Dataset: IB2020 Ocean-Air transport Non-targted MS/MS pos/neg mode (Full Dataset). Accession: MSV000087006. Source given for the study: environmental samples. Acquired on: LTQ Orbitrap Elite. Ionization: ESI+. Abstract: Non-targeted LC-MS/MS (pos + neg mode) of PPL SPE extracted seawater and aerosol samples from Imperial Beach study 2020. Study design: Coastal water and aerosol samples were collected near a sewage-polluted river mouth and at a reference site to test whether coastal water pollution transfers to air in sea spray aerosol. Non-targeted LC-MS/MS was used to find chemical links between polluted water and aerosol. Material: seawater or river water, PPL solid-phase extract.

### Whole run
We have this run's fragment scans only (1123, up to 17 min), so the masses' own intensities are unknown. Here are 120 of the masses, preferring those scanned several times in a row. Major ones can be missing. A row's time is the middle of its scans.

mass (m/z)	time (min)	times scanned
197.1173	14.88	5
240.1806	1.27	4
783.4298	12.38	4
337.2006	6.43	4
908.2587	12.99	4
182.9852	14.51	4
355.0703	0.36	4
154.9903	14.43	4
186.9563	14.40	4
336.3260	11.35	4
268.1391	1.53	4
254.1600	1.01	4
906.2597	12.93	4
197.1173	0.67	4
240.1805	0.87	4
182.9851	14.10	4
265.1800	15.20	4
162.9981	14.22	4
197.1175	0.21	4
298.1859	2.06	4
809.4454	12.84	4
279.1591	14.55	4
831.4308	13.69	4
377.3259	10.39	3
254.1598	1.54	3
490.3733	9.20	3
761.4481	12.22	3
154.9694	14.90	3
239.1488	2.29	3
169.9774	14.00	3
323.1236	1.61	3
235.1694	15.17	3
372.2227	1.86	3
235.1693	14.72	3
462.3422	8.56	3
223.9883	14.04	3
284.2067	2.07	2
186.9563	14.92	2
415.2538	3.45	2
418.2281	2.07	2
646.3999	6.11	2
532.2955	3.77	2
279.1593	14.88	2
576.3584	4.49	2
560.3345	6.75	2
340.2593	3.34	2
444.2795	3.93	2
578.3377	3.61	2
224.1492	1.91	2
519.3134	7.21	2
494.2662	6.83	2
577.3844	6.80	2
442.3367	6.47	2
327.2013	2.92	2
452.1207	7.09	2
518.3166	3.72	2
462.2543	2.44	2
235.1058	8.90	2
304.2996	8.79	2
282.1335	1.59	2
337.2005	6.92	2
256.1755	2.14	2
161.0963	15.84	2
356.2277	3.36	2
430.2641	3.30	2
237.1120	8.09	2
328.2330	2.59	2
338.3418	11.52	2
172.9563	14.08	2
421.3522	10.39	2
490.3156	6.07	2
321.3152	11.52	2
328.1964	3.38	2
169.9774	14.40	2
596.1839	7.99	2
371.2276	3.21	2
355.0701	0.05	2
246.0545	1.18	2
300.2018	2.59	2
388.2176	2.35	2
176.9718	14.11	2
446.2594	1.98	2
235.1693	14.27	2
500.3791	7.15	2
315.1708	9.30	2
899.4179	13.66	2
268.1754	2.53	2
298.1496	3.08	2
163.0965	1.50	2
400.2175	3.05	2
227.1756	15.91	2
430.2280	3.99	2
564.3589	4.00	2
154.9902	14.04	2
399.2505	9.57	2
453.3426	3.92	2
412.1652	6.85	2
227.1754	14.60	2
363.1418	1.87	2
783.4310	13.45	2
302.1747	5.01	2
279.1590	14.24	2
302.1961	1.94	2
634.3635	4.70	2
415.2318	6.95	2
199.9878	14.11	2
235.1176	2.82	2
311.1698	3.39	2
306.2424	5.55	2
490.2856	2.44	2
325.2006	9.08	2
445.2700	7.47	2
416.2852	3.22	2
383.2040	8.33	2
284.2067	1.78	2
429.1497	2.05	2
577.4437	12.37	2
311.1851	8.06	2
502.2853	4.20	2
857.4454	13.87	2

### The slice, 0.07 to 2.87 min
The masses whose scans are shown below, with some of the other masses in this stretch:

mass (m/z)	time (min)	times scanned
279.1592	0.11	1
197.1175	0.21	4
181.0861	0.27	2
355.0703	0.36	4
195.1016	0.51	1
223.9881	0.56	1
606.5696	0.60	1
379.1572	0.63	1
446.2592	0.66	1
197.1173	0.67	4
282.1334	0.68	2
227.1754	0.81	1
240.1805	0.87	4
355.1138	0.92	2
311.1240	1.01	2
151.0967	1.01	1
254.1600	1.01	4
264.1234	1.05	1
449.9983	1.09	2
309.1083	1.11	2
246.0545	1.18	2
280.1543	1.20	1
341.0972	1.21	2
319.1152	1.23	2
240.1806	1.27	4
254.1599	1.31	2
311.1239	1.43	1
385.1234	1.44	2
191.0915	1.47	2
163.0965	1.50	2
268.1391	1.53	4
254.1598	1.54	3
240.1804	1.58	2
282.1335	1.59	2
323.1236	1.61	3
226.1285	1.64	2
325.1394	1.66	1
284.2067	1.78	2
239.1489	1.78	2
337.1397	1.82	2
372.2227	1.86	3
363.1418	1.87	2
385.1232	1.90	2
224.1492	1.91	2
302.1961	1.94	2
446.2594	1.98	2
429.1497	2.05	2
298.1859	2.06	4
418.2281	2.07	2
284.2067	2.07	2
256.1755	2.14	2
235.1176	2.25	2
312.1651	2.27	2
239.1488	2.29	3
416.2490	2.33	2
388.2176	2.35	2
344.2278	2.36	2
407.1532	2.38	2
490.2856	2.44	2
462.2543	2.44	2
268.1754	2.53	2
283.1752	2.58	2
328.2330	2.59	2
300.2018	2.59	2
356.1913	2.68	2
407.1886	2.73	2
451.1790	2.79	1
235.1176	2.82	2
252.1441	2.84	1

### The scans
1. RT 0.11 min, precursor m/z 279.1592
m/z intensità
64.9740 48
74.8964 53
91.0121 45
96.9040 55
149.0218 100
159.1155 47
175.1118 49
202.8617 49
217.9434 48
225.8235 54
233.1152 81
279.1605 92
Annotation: Likely formula C16H22O4 ([M+H]+, ion C16H23O4+).

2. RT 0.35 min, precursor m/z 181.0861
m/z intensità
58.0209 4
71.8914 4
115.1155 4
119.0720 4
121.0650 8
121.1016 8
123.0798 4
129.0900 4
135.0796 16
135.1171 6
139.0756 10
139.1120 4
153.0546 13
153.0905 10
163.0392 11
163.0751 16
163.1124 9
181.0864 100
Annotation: Losses from the precursor: H2O to 163.0751, C2H4 to 153.0546, C2H2O to 139.0756, CH2O2 to 135.0796. Likely formula C10H12O3 ([M+H]+, ion C10H13O3+).
Possible structures for C10H12O3 [M+H]+ (probability): Anisyl acetate, COc1ccc(COC(C)=O)cc1: 21% | COc1ccc(CCC(=O)O)cc1: 3% | none of these: 76%

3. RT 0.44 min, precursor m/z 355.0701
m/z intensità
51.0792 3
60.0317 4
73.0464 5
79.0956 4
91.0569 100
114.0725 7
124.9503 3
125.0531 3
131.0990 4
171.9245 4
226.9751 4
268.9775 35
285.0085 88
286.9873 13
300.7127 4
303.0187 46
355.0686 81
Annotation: Likely siloxane background ion. This scan alone may not settle the call.

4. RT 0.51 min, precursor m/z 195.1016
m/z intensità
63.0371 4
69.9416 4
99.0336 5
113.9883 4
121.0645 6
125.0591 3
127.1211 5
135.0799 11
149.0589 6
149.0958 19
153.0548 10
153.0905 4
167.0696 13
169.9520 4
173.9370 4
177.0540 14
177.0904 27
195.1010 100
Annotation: Losses from the precursor: H2O to 177.0904, C2H4 to 167.0696, CH2O2 to 149.0958, C2H4O2 to 135.0799. Likely formula C11H14O3 ([M+H]+, ion C11H15O3+).

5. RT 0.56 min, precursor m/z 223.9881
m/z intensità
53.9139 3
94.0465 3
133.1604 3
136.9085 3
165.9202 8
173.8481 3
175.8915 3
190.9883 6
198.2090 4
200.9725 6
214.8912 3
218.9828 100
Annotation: Likely metal adduct ion.

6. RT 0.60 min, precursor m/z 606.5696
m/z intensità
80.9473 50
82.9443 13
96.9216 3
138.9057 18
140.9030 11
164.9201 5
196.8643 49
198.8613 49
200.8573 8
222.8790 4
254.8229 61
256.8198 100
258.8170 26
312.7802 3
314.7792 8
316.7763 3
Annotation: Likely inorganic or metal-containing ion.

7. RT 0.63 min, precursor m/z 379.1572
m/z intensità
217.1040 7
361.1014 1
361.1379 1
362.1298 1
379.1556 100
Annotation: Losses from the precursor: C6H10O5 to 217.1040. Tentative composition C14H28NaO10+.

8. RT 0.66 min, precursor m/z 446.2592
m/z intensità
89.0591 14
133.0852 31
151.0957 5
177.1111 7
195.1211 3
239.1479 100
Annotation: Fragments with one fitting formula: 133.0852 C6H13O3+, 89.0591 C4H9O2+. Commonly read as 133.0852 (polyethylene glycol unit), though other structures fit. Candidate ion formulas, none certain: C18H40NO11+ 0.66. The first would be C18H36O11 as [M+NH4]+.

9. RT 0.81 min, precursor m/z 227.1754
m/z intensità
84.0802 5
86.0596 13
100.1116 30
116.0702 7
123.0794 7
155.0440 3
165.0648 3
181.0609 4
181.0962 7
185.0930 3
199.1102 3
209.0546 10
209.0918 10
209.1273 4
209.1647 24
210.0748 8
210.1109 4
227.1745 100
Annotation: Losses from the precursor: H2O to 209.1647. Likely formula C12H22N2O2 ([M+H]+, ion C12H23N2O2+).

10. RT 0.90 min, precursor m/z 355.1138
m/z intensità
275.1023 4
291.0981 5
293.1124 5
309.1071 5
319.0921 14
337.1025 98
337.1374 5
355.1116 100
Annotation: Losses from the precursor: H2O to 337.1025, 2 H2O to 319.0921. Likely formula C15H18N2O8 ([M+H]+, ion C15H19N2O8+).
Possible structures for C15H18N2O8 [M+H]+ (probability): O=C(O)CCCC(NC=CC1=CC(C(=O)O)=NC(C(=O)O)C1)C(=O)O (in silico): 8% | Nc1c(CC(=O)O)c(N)c(CC(=O)O)c(CC(=O)O)c1CCC(=O)O: 4% | Nc1c(CCC(=O)O)c(CC(=O)O)c(N)c(CC(=O)O)c1CC(=O)O: 3% | none of these: 85%

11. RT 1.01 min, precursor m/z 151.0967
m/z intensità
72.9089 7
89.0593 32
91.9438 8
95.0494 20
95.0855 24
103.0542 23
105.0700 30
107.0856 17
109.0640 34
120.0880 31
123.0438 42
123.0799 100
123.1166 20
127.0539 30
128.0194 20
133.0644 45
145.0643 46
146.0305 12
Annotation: Composition C6H15O4+; not identified further.

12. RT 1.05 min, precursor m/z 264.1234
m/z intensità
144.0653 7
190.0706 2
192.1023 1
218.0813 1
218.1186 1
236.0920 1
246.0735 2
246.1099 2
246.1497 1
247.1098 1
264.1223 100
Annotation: Losses from the precursor: C2H6O to 218.0813. Tentative composition C14H18NO4+. This scan alone may not settle the call.

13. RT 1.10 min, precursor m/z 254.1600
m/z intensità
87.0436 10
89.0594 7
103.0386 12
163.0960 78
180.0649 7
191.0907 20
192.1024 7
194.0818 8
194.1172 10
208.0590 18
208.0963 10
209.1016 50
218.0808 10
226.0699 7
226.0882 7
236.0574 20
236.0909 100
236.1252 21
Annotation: Losses from the precursor: C2H7N to 209.1016, C3H9NO2 to 163.0960. Tentative composition C11H20N5O2+. This scan alone may not settle the call.

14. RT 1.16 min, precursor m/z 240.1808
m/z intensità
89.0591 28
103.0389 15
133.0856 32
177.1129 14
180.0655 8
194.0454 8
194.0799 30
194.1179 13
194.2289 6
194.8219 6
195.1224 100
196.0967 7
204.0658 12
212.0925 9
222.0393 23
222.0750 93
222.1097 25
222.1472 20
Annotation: Losses from the precursor: C2H7N to 195.1224. Tentatively 3,6,9,12-Tetraoxatetradecan-1-ol, CCOCCOCCOCCOCCO (C10H22O5, [M+NH4]+).

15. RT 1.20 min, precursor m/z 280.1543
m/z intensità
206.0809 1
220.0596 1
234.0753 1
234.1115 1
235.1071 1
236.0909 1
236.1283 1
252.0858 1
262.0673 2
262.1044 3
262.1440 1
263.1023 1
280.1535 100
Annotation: Losses from the precursor: H2O to 262.1440, C2H6O to 234.1115. Tentative composition C15H22NO4+. Another ion of the same compound would help confirm this.

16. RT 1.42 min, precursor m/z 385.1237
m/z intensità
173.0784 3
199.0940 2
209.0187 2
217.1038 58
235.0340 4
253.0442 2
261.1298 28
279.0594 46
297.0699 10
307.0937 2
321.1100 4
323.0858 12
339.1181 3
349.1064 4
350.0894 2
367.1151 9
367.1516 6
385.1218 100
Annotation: Tentatively hexaethylene glycol monophosphate, O=P(O)(O)OCCOCCOCCOCCOCCOCCO or a related isomer (C12H27O10P, [M+Na]+). Class: Organic phosphoric acids and derivatives.
Possible structures for C12H27O10P [M+Na]+ (probability): hexaethylene glycol monophosphate, O=P(O)(O)OCCOCCOCCOCCOCCOCCO: 34% | bis[2-[2-(2-hydroxyethoxy)ethoxy]ethyl] hydrogen phosphate, O=P(O)(OCCOCCOCCO)OCCOCCOCCO: 19% | tris[2-(2-hydroxyethoxy)ethyl] phosphate, O=P(OCCOCCO)(OCCOCCO)OCCOCCO: 7% | none of these: 40%

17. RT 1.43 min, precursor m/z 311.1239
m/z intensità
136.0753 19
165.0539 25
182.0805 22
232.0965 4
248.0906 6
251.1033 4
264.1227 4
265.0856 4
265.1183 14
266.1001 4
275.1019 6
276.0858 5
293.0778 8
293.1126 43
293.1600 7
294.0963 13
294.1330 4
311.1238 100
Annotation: Losses from the precursor: NH3 to 294.0963, H2O to 293.1126, CH2O2 to 265.1183, C5H7NO3 to 182.0805. Likely formula C14H18N2O6 ([M+H]+, ion C14H19N2O6+).
Possible structures for C14H18N2O6 [M+H]+ (probability): NC(=O)CCC(NC(Cc1ccc(O)cc1)C(=O)O)C(=O)O: 21% | Glutamyltyrosine, NC(CCC(=O)NC(Cc1ccc(O)cc1)C(=O)O)C(=O)O: 15% | none of these: 64%

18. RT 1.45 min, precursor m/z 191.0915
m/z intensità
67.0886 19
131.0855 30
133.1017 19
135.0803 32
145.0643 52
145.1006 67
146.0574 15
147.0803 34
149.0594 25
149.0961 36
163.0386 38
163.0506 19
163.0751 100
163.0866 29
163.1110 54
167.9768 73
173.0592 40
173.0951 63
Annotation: Fragments with one fitting formula: 145.1006 C11H13+.

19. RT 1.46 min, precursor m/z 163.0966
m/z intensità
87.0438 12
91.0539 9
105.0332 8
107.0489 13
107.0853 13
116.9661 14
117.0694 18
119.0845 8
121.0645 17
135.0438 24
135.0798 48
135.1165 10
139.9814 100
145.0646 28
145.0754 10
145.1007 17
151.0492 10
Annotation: Tentative composition C7H15O4+. May be an in-source fragment.

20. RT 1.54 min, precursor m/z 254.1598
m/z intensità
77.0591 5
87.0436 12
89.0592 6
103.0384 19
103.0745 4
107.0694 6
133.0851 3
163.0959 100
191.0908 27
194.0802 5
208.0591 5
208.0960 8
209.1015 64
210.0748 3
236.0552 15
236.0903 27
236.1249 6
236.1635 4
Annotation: Losses from the precursor: C2H7N to 209.1015, C3H9NO2 to 163.0959. Likely formula C10H20O6 ([M+NH4]+, ion C10H24NO6+). This scan alone may not settle the call.

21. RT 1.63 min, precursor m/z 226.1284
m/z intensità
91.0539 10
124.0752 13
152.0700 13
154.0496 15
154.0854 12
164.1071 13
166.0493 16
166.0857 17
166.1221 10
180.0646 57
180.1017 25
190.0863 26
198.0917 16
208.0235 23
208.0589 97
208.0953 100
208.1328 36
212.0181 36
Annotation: Composition C8H20NO6+; not identified further. Another ion of the same compound would help confirm this.

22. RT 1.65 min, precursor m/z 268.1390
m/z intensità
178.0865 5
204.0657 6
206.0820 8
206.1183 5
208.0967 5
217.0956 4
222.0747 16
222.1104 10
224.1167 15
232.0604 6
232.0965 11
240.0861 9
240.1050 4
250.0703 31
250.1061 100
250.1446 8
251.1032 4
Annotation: Tentative composition C10H22NO7+. The call may need more than this one scan.

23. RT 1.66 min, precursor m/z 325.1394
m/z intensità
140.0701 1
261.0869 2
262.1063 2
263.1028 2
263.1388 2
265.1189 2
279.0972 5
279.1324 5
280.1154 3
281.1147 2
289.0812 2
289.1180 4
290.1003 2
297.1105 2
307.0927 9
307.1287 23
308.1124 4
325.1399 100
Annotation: Losses from the precursor: H2O to 307.1287, 2 H2O to 289.1180, CH2O2 to 279.1324, C2H6O to 279.0972. Likely formula C15H20N2O6 ([M+H]+, ion C15H21N2O6+).

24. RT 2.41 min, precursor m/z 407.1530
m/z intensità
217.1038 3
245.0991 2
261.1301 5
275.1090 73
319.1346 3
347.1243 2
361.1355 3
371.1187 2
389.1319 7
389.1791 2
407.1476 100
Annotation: Losses from the precursor: C5H8O4 to 275.1090. Candidate ion formulas, none certain: C22H23N4O2S+ 0.23.

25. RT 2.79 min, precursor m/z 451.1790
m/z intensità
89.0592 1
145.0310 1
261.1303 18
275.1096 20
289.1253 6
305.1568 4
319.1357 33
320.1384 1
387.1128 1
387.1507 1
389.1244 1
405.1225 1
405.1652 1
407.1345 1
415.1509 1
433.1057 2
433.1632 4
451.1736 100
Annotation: Losses from the precursor: C5H8O4 to 319.1357, C6H10O5 to 289.1253. Candidate ion formulas, none certain: C24H27N4O3S+ 0.11.

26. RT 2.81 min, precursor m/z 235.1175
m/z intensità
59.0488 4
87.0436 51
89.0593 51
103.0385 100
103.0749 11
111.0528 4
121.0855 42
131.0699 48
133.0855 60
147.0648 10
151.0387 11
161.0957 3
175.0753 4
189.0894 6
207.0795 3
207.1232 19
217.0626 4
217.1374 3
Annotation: Losses from the precursor: C5H8O4 to 103.0749, C6H10O4 to 89.0593. Fragments with one fitting formula: 133.0855 C6H13O3+, 131.0699 C6H11O3+, 103.0385 C4H7O3+, 89.0593 C4H9O2+, 87.0436 C4H7O2+. Commonly read as 133.0855 (polyethylene glycol unit), 89.0593 (polyethylene glycol unit), though other structures fit. Candidate ion formulas, none certain: C10H19O6+ 0.79. The first would be C10H18O6 as [M+H]+.

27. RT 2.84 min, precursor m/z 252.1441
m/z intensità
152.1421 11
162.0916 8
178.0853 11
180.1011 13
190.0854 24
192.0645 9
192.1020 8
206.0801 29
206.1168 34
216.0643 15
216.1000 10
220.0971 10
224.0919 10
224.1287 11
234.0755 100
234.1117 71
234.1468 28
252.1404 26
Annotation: Composition C10H22NO6+; not identified further. Another ion of the same compound would help confirm this.

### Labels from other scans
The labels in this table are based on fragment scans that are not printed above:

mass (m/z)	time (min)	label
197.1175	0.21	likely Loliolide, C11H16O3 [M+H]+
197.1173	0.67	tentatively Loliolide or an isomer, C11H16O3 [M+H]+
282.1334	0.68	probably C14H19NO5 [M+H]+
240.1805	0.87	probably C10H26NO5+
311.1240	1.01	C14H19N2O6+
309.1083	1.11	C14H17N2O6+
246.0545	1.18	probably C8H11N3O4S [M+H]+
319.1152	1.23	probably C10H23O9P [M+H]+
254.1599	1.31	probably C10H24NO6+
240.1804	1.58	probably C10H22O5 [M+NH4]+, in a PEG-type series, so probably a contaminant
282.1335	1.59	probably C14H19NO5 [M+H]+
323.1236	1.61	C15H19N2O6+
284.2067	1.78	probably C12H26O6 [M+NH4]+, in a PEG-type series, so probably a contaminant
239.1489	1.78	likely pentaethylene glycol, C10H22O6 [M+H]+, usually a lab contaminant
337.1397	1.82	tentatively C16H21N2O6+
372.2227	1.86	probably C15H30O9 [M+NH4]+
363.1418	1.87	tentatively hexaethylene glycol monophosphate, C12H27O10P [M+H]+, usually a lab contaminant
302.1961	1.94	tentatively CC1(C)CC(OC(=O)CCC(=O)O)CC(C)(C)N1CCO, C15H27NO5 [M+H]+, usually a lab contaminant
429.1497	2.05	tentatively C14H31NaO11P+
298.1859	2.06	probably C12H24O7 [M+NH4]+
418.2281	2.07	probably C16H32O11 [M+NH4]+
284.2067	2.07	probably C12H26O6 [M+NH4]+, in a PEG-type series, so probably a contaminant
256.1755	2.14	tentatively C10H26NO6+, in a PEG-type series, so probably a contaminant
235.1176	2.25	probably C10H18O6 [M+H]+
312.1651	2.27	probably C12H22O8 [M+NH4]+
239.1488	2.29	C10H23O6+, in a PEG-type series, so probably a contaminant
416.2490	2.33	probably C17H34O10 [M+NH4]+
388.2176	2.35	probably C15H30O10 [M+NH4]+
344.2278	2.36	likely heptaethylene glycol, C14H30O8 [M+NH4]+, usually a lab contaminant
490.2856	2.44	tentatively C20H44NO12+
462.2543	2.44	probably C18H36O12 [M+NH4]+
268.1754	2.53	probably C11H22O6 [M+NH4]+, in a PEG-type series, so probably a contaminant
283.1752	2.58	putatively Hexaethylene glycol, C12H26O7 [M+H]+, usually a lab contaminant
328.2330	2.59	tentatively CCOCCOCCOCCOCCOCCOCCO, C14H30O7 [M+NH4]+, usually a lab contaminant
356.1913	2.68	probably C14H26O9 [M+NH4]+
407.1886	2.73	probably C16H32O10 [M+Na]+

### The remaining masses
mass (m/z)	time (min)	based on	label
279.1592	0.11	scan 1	probably C16H22O4 [M+H]+
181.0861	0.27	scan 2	probably C10H12O3 [M+H]+
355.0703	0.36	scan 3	probably a siloxane background ion
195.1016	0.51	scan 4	probably C11H14O3 [M+H]+
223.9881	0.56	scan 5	probably a metal adduct ion
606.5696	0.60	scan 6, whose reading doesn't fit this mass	not assigned
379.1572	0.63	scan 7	tentatively C14H28NaO10+
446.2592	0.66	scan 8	not assigned
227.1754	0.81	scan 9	probably C12H22N2O2 [M+H]+
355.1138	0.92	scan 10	probably C15H18N2O8 [M+H]+
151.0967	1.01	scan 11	probably C6H15O4+
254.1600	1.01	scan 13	tentatively C11H20N5O2+
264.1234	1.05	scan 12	tentatively C14H18NO4+
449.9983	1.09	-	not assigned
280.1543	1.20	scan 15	tentatively C15H22NO4+
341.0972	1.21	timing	probably [M+Na]+ of the molecule that gives 319.1152 (C10H23O9P)
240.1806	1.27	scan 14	tentatively 3,6,9,12-Tetraoxatetradecan-1-ol, C10H22O5 [M+NH4]+, usually a lab contaminant
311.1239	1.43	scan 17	probably C14H18N2O6 [M+H]+
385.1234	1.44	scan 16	tentatively hexaethylene glycol monophosphate or an isomer, C12H27O10P [M+Na]+, usually a lab contaminant
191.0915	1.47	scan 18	not assigned
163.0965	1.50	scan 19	tentatively C7H15O4+
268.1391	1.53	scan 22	tentatively C10H22NO7+
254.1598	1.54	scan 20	probably C10H20O6 [M+NH4]+
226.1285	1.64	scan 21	probably C8H20NO6+
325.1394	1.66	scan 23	probably C15H20N2O6 [M+H]+
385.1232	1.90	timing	probably [M+Na]+ of the molecule that gives 363.1418 (tentatively hexaethylene glycol monophosphate), usually a lab contaminant
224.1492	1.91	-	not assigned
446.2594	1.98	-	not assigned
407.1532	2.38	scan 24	not assigned
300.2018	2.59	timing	probably [M+NH4]+ of the molecule that gives 283.1752 (putatively Hexaethylene glycol), usually a lab contaminant
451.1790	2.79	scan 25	not assigned
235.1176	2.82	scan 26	not assigned
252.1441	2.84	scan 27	probably C10H22NO6+

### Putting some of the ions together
- At 1.23 min, 2 masses probably come from one molecule, C10H23O9P: 319.1152 [M+H]+ and 341.0972 [M+Na]+.
- At 1.87 min, 2 masses probably come from one molecule, tentatively hexaethylene glycol monophosphate (C12H27O10P), usually a lab contaminant: 363.1418 [M+H]+ and 385.1232 [M+Na]+.
- At 2.58 min, 2 masses probably come from one molecule, putatively Hexaethylene glycol (C12H26O7), usually a lab contaminant: 283.1752 [M+H]+ and 300.2018 [M+NH4]+.